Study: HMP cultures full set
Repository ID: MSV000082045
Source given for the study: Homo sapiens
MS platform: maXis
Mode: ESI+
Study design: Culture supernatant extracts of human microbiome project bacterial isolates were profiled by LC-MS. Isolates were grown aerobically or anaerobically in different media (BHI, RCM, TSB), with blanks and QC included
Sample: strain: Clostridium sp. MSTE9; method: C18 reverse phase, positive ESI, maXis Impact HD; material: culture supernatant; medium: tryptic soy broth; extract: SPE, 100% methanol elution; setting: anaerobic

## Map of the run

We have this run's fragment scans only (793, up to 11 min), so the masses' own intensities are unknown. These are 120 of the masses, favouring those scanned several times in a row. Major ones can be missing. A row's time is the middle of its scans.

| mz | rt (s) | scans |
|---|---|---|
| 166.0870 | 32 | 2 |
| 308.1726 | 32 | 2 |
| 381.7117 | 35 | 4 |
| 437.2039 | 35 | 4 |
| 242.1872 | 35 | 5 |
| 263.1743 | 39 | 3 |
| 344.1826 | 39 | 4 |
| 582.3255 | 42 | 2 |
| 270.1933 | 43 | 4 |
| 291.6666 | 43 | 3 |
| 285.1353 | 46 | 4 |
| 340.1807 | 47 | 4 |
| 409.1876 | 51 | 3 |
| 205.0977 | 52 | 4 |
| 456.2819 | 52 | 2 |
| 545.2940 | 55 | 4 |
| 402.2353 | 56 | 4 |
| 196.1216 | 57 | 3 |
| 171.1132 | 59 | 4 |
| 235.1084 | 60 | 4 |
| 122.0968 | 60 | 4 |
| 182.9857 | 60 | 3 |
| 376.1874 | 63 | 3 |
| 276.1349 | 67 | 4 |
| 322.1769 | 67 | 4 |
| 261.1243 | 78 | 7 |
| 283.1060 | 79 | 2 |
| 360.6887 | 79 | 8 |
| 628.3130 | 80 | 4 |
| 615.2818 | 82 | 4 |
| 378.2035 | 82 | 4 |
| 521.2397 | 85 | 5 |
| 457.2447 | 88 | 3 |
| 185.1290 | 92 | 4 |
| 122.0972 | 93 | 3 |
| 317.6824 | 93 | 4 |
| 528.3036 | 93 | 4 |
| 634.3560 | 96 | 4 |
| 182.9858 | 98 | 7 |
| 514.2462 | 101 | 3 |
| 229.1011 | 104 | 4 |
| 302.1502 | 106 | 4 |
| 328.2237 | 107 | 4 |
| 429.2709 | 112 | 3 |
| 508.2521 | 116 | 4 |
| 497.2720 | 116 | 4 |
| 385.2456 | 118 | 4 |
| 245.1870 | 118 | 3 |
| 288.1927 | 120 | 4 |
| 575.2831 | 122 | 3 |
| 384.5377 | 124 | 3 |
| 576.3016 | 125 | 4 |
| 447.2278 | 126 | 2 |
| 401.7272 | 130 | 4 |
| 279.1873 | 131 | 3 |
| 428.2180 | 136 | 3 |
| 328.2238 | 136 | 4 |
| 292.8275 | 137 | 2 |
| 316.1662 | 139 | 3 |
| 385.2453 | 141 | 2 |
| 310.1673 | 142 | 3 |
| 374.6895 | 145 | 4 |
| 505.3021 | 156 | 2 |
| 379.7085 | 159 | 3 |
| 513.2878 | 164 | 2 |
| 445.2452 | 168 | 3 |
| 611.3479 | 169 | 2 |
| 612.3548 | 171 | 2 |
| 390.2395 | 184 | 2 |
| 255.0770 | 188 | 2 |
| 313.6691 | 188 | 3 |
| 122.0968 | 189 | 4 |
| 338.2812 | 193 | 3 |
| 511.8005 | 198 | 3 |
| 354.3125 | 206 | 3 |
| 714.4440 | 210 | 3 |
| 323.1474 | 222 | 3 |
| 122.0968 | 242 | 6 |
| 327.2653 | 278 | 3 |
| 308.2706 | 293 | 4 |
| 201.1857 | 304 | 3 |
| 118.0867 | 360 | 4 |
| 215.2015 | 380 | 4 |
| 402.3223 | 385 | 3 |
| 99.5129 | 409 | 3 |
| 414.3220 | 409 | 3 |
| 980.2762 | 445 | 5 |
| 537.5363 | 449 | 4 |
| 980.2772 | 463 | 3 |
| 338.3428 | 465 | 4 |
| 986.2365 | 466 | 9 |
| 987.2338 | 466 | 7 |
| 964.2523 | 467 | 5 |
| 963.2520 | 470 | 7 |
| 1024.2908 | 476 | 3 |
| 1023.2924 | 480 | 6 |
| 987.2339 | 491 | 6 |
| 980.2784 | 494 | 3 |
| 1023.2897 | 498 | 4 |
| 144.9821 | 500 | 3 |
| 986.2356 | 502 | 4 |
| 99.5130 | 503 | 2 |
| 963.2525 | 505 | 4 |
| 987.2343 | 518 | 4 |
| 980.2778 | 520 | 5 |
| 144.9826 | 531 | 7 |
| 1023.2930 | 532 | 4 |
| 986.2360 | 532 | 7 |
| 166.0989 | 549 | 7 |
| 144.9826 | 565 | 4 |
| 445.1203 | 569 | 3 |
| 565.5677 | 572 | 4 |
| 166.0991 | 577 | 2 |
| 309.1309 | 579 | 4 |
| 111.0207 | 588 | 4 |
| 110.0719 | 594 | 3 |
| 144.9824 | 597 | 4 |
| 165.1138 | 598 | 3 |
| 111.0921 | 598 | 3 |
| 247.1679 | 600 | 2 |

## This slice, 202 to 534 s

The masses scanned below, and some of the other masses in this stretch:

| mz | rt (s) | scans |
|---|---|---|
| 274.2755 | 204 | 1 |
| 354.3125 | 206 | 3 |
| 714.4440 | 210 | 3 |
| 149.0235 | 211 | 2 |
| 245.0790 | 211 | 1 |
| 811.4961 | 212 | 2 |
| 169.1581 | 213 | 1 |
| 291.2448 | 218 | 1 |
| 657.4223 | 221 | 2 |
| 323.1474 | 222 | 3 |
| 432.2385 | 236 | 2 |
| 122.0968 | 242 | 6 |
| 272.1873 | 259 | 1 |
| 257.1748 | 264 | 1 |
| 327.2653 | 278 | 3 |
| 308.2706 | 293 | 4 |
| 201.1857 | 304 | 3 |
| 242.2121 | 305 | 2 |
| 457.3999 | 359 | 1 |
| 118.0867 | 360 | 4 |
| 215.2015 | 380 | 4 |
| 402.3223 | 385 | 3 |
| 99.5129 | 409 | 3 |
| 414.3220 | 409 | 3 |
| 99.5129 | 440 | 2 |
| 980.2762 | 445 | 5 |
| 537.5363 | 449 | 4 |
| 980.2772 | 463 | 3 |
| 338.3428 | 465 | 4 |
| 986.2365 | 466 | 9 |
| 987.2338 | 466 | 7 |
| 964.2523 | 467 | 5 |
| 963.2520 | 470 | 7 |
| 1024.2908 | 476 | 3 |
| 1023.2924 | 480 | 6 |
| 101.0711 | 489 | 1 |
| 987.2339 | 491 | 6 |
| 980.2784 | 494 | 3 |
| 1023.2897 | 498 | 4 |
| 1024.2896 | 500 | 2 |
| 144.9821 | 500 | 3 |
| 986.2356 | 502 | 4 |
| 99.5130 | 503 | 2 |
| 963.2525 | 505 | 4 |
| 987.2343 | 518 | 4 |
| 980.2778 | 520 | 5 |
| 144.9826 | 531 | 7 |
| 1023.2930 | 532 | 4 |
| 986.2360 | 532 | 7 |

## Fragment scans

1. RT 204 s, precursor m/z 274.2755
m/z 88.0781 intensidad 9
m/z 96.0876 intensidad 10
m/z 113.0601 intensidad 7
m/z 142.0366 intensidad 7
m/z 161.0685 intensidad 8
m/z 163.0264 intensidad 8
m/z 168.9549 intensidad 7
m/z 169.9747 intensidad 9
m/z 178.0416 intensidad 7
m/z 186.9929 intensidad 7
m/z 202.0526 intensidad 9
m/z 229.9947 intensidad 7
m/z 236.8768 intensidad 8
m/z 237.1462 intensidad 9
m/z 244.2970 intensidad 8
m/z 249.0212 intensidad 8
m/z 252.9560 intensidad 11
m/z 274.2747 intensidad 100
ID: Best ion formula, uncertain: C16H36NO2+. A better scan would help confirm this.

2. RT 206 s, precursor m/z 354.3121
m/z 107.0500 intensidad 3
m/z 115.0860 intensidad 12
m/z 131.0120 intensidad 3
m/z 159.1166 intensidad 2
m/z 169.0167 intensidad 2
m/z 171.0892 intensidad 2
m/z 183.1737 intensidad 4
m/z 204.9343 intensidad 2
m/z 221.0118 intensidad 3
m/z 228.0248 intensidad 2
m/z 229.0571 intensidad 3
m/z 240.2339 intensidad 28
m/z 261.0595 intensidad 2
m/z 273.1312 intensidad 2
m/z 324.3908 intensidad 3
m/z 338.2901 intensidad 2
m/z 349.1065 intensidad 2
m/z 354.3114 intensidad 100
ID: Fragments with one fitting formula: 115.0860 C5H11N2O+, 107.0500 C7H7O+.

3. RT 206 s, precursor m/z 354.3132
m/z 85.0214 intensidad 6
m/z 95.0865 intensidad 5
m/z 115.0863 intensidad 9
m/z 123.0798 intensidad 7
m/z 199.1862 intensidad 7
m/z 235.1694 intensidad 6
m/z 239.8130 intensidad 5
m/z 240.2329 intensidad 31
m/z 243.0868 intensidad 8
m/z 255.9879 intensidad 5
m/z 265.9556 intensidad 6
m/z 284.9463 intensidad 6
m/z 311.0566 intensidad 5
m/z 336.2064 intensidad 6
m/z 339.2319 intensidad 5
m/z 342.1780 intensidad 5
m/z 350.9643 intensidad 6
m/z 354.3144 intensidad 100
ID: Fragments with one fitting formula: 115.0863 C5H11N2O+, 95.0865 C7H11+.

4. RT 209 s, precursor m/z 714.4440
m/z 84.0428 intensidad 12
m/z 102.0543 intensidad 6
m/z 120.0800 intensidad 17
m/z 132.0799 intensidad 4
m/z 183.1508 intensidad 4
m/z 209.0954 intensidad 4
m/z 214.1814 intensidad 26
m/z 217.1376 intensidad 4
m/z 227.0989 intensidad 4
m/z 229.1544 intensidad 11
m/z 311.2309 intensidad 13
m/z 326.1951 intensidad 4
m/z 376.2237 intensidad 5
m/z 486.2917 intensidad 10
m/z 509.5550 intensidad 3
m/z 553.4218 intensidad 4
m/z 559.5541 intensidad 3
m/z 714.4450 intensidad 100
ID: Fragments with one fitting formula: 132.0799 C9H10N+, 120.0800 C8H10N+, 102.0543 C4H8NO2+. Possible markers: 120.0800 (phenylalanine immonium).

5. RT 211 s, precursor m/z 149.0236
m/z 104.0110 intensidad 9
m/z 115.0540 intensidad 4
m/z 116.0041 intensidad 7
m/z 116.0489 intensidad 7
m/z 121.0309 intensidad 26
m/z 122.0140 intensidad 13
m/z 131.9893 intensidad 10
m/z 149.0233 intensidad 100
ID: Composition C8H5O3+; not identified further. A better scan would help confirm this.

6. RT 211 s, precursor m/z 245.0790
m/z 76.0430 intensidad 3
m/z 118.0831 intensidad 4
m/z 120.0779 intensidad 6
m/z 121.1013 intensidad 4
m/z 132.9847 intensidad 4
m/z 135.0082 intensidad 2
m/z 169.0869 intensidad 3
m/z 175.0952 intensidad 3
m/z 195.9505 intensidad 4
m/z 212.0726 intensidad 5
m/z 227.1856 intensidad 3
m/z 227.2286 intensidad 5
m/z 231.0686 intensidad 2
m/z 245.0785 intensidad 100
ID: Best ion formula, uncertain: C12H14NaO4+. A better scan would help confirm this.

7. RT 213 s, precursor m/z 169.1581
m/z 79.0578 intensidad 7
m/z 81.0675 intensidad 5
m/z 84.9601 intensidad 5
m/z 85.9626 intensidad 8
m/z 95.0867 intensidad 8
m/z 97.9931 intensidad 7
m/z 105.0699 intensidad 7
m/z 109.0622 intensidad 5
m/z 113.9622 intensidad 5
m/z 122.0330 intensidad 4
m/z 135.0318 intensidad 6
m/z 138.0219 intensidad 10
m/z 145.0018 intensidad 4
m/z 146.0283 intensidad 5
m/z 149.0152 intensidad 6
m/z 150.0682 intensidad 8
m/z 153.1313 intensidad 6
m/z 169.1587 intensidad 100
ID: Composition C11H21O+; not identified further. A better scan would help confirm this.

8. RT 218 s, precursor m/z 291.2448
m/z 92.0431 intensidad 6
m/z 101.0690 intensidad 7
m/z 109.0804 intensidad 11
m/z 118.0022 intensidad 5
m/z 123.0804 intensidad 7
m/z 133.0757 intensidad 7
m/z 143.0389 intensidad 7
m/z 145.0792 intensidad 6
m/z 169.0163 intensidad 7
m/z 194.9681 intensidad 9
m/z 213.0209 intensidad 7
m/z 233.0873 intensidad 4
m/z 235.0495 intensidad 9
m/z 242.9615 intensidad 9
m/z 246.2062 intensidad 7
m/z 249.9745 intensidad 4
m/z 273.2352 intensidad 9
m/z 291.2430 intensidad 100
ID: Best ion formula, uncertain: C18H31N2O+. A better scan would help confirm this.

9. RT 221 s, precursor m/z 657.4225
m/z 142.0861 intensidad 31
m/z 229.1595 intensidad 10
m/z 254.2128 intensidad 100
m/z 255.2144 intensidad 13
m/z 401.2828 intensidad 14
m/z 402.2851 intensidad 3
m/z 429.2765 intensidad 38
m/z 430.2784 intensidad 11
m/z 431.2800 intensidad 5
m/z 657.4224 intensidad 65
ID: Best ion formula, uncertain: C36H57N4O7+.

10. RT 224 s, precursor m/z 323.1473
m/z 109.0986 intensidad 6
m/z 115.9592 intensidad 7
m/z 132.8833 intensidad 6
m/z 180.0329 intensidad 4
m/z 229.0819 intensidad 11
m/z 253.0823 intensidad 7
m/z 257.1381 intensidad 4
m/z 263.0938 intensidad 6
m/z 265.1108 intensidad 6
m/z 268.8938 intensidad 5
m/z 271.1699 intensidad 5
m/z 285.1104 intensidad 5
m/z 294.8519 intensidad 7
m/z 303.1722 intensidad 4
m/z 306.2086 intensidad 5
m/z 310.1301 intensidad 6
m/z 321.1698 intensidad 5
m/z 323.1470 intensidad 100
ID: Best ion formula, uncertain: C15H24NaO6+. Another ion of the same compound would help confirm this.

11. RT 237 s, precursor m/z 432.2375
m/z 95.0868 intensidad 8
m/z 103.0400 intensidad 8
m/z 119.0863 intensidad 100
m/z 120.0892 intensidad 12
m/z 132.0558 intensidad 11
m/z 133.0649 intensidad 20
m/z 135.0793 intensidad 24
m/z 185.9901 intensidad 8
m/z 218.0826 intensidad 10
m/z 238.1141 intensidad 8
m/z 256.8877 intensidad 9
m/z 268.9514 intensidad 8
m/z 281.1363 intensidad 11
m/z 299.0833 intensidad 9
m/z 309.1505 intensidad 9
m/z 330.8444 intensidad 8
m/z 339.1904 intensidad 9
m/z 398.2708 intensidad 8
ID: Best ion formula, uncertain: C24H34NO6+. (p = 0.82).
Peak formulas, by exact mass: 119.0863: C9H11+; 132.0558: C9H8O+•; 133.0649: C9H9O+; 135.0793: C9H11O+; 281.1363: C15H21O5+ (C9H13NO lost)

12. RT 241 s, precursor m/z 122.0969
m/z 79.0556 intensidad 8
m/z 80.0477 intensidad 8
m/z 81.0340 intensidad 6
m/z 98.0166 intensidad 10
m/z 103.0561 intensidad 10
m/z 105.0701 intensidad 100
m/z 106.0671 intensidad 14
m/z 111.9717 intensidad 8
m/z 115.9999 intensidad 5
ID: Composition C8H12N+; not identified further. (p = 0.97). Likely class: Benzene and substituted derivatives. A better scan would help confirm this.
Peak formulas, by exact mass: 105.0701: C8H9+ (NH3 lost)

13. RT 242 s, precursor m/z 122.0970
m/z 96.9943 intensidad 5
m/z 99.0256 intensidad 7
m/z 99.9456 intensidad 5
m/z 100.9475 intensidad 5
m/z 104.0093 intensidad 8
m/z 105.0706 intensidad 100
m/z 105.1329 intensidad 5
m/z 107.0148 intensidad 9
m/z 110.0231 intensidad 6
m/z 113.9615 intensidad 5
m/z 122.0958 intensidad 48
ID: Composition C8H12N+; not identified further. A better scan would help confirm this. (p = 0.95).
Peak formulas, by exact mass: 105.0706: C8H9+ (NH3 lost); 122.0958: C8H12N+ precursor

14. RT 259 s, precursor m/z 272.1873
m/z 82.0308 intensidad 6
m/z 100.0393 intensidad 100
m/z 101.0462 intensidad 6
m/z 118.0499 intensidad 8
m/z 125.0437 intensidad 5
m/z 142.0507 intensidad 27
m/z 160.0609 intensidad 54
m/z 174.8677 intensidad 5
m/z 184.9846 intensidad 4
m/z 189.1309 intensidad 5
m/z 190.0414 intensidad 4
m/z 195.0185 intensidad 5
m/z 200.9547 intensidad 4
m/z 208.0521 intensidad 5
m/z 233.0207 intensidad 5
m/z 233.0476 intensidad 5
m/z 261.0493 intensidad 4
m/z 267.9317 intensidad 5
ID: Composition C14H26NO4+; not identified further. A better scan would help confirm this. (p = 0.94).
Peak formulas, by exact mass: 100.0393: C4H6NO2+ (C10H20O2 lost); 118.0499: C4H8NO3+ (C10H18O lost); 142.0507: C6H8NO3+ (C8H18O lost); 160.0609: C6H10NO4+ (C8H16 lost)

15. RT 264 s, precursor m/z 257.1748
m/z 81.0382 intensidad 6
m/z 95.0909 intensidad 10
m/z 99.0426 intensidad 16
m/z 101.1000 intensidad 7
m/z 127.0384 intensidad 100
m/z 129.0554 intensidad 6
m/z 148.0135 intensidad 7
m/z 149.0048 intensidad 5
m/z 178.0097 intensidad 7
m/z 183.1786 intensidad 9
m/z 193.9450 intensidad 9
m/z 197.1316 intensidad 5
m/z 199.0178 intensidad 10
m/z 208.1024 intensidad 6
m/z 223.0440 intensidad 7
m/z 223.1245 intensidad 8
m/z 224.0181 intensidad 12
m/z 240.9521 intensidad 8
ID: Ion C14H25O4+, likely [M+H]+ of C14H24O4; structure open. (p = 0.77).
Peak formulas, by exact mass: 99.0426: C5H7O2+ (C9H18O2 lost); 127.0384: C6H7O3+ (C8H18O lost); 129.0554: C6H9O3+ (C8H16O lost)

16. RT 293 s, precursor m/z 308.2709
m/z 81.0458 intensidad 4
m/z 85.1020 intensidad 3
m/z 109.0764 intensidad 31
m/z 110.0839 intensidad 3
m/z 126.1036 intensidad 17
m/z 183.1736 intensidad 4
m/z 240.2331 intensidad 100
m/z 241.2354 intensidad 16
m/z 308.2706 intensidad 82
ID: Ion C18H34N3O+, likely [M+H]+ of C18H33N3O; structure open. (p = 0.95).
Peak formulas, by exact mass: 109.0764: C6H9N2+ (C12H25NO lost); 183.1736: C12H23O+ (C6H11N3 lost); 240.2331: C15H30NO+ (C3H4N2 lost); 308.2706: C18H34N3O+ precursor
Structure candidates for C18H33N3O [M+H]+, most likely first: CCCCCCCCCCCC(=O)NCCCn1cccn1 (in silico) 15%; N-(3-imidazol-1-ylpropyl)dodecanamide, CCCCCCCCCCCC(=O)NCCCn1ccnc1 3%; other 82%

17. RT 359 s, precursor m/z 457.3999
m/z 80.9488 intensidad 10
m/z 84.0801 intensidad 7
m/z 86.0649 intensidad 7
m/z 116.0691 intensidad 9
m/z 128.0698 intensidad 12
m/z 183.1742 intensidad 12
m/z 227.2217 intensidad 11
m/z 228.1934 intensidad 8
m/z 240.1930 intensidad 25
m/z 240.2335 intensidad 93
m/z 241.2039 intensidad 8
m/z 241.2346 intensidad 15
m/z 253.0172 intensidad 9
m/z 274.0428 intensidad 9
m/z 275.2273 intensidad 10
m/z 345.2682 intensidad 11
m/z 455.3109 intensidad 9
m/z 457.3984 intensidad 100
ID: Fragments with one fitting formula: 116.0691 C5H10NO2+, 84.0801 C5H10N+.

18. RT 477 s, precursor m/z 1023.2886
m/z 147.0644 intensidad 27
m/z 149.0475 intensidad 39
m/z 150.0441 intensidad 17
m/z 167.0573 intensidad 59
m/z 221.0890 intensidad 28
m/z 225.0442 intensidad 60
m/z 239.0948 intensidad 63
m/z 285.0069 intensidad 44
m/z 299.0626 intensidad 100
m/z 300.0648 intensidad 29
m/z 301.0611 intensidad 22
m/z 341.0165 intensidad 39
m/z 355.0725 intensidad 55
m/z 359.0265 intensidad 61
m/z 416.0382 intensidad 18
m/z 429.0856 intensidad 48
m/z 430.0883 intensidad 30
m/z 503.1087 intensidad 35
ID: Likely siloxane background ion. A better scan would help confirm this. (p = 0.93)

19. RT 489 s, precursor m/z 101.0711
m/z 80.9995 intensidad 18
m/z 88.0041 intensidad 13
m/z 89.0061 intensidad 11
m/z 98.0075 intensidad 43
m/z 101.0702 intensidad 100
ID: Ion C4H9N2O+, likely [M+H]+ of C4H8N2O; structure open.

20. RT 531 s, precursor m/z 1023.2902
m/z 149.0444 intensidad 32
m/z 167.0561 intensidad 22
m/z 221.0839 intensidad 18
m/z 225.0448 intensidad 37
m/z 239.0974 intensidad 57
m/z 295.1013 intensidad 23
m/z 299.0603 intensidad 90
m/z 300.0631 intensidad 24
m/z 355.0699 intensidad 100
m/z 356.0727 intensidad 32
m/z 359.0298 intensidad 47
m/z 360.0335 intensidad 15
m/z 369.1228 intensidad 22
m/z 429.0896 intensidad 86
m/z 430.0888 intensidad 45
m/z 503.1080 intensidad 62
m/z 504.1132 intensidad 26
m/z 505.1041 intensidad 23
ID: Likely siloxane background ion. (p = 0.95)

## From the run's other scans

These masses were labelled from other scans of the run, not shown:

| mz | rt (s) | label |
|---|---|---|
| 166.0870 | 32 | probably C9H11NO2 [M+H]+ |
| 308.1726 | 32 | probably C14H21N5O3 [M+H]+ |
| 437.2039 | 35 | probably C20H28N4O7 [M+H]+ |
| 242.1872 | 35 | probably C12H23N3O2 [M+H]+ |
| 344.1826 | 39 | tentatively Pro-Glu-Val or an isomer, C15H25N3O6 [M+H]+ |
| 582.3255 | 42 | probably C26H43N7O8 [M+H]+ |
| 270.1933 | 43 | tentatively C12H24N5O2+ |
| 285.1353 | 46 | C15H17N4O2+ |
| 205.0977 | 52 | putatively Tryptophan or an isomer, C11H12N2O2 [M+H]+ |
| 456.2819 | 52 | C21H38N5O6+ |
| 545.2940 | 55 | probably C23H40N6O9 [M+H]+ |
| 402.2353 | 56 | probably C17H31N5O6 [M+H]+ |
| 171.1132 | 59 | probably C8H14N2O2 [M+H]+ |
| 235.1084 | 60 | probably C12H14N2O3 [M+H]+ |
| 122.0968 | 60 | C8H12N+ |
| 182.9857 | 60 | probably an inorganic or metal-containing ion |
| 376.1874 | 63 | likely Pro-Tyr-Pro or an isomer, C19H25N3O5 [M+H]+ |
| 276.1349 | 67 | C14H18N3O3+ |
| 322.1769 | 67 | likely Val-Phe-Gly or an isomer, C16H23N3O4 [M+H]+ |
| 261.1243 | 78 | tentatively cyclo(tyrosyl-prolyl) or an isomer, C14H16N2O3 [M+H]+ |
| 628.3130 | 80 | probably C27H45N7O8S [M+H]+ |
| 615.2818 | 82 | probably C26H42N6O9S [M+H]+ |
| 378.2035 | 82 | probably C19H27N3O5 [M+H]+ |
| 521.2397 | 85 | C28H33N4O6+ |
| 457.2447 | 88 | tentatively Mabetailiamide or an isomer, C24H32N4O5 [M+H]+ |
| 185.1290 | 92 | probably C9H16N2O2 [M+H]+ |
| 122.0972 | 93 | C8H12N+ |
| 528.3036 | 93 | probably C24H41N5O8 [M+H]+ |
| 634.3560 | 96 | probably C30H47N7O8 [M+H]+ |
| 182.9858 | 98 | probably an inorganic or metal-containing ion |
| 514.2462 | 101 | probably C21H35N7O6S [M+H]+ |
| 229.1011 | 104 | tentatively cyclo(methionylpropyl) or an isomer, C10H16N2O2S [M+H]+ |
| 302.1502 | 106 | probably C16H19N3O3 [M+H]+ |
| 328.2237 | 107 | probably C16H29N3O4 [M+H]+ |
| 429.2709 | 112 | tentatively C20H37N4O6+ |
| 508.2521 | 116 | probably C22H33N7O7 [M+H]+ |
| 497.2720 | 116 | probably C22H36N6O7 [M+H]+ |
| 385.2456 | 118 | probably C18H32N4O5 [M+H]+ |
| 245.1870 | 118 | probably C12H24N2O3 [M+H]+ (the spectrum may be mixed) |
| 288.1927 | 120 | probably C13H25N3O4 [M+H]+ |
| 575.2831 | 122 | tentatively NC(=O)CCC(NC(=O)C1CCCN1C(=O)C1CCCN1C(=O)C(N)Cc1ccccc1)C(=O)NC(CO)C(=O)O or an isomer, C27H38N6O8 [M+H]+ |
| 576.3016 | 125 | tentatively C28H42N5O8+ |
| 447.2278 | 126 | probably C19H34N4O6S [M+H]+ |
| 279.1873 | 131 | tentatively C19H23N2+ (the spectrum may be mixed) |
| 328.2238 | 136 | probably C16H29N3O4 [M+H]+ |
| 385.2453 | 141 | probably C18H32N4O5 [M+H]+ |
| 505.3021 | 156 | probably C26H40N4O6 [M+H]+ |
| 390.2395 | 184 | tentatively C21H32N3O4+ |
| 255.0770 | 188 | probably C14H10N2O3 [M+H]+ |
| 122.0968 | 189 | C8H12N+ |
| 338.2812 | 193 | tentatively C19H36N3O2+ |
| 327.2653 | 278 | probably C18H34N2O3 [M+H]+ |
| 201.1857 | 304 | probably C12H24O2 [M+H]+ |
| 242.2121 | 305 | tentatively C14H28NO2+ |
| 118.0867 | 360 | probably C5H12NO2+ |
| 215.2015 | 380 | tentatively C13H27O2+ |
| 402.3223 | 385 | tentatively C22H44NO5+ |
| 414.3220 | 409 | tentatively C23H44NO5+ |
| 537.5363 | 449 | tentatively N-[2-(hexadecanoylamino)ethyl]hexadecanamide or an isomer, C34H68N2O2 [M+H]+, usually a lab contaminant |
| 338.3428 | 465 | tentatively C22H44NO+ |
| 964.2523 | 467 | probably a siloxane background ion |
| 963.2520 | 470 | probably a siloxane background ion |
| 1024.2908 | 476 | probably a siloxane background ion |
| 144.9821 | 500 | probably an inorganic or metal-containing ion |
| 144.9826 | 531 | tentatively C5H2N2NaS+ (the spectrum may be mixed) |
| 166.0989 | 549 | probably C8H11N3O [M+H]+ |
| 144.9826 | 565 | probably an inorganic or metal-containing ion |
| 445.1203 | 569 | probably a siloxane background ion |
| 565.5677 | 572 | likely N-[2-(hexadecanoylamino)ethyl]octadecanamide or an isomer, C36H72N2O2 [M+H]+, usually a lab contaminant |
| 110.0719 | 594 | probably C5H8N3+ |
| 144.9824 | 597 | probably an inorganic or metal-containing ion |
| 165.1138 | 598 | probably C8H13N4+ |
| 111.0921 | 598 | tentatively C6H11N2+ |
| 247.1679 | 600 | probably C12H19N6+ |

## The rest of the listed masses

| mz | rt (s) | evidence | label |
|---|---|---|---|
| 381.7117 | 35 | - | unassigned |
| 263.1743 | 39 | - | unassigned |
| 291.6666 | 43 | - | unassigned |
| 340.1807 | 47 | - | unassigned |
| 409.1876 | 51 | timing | probably [2M+H]+ of the molecule that gives 205.0977 (putatively Tryptophan or an isomer) |
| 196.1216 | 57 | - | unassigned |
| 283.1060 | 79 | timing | probably [M+Na]+ of the molecule that gives 261.1243 (tentatively cyclo(tyrosyl-prolyl) or an isomer) |
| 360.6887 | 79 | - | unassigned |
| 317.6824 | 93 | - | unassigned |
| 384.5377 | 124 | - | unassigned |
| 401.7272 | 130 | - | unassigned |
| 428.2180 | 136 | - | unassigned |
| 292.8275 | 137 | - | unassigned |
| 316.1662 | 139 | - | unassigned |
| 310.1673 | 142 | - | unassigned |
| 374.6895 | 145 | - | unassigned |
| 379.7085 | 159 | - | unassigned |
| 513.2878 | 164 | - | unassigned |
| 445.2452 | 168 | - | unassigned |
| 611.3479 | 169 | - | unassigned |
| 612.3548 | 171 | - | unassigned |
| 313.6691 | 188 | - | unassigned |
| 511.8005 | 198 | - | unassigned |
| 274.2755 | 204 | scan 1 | tentatively C16H36NO2+ |
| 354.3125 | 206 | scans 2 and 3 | unassigned |
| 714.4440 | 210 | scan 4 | unassigned |
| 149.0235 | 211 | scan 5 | probably C8H5O3+ |
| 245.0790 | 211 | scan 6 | tentatively C12H14NaO4+ |
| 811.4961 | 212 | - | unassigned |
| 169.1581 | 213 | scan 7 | probably C11H21O+ |
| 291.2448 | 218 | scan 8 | tentatively C18H31N2O+ |
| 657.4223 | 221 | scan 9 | tentatively C36H57N4O7+ |
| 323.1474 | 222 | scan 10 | tentatively C15H24NaO6+ |
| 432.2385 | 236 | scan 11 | tentatively C24H34NO6+ |
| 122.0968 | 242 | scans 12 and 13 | probably C8H12N+ |
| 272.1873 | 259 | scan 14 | probably C14H26NO4+ |
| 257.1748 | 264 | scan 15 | probably C14H24O4 [M+H]+ |
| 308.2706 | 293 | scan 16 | probably C18H33N3O [M+H]+ |
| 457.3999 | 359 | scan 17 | unassigned |
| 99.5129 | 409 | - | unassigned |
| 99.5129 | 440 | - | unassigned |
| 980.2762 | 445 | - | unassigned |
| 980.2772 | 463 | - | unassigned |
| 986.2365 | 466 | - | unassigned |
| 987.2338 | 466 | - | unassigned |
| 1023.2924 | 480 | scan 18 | probably a siloxane background ion |
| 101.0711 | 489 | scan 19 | probably C4H8N2O [M+H]+ |
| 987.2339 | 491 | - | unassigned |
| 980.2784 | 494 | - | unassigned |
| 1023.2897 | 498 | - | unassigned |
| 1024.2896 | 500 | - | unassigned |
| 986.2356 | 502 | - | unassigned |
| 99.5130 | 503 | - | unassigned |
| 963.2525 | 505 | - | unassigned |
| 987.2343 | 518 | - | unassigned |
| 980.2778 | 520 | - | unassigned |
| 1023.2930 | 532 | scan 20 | probably a siloxane background ion |
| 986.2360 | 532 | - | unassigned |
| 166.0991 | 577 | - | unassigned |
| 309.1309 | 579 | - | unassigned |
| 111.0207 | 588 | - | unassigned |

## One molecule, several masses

- At 52 s, 2 masses probably come from one molecule, putatively Tryptophan or an isomer (C11H12N2O2): 205.0977 [M+H]+ and 409.1876 [2M+H]+.
- At 78 s, 2 masses probably come from one molecule, tentatively cyclo(tyrosyl-prolyl) or an isomer (C14H16N2O3): 261.1243 [M+H]+ and 283.1060 [M+Na]+.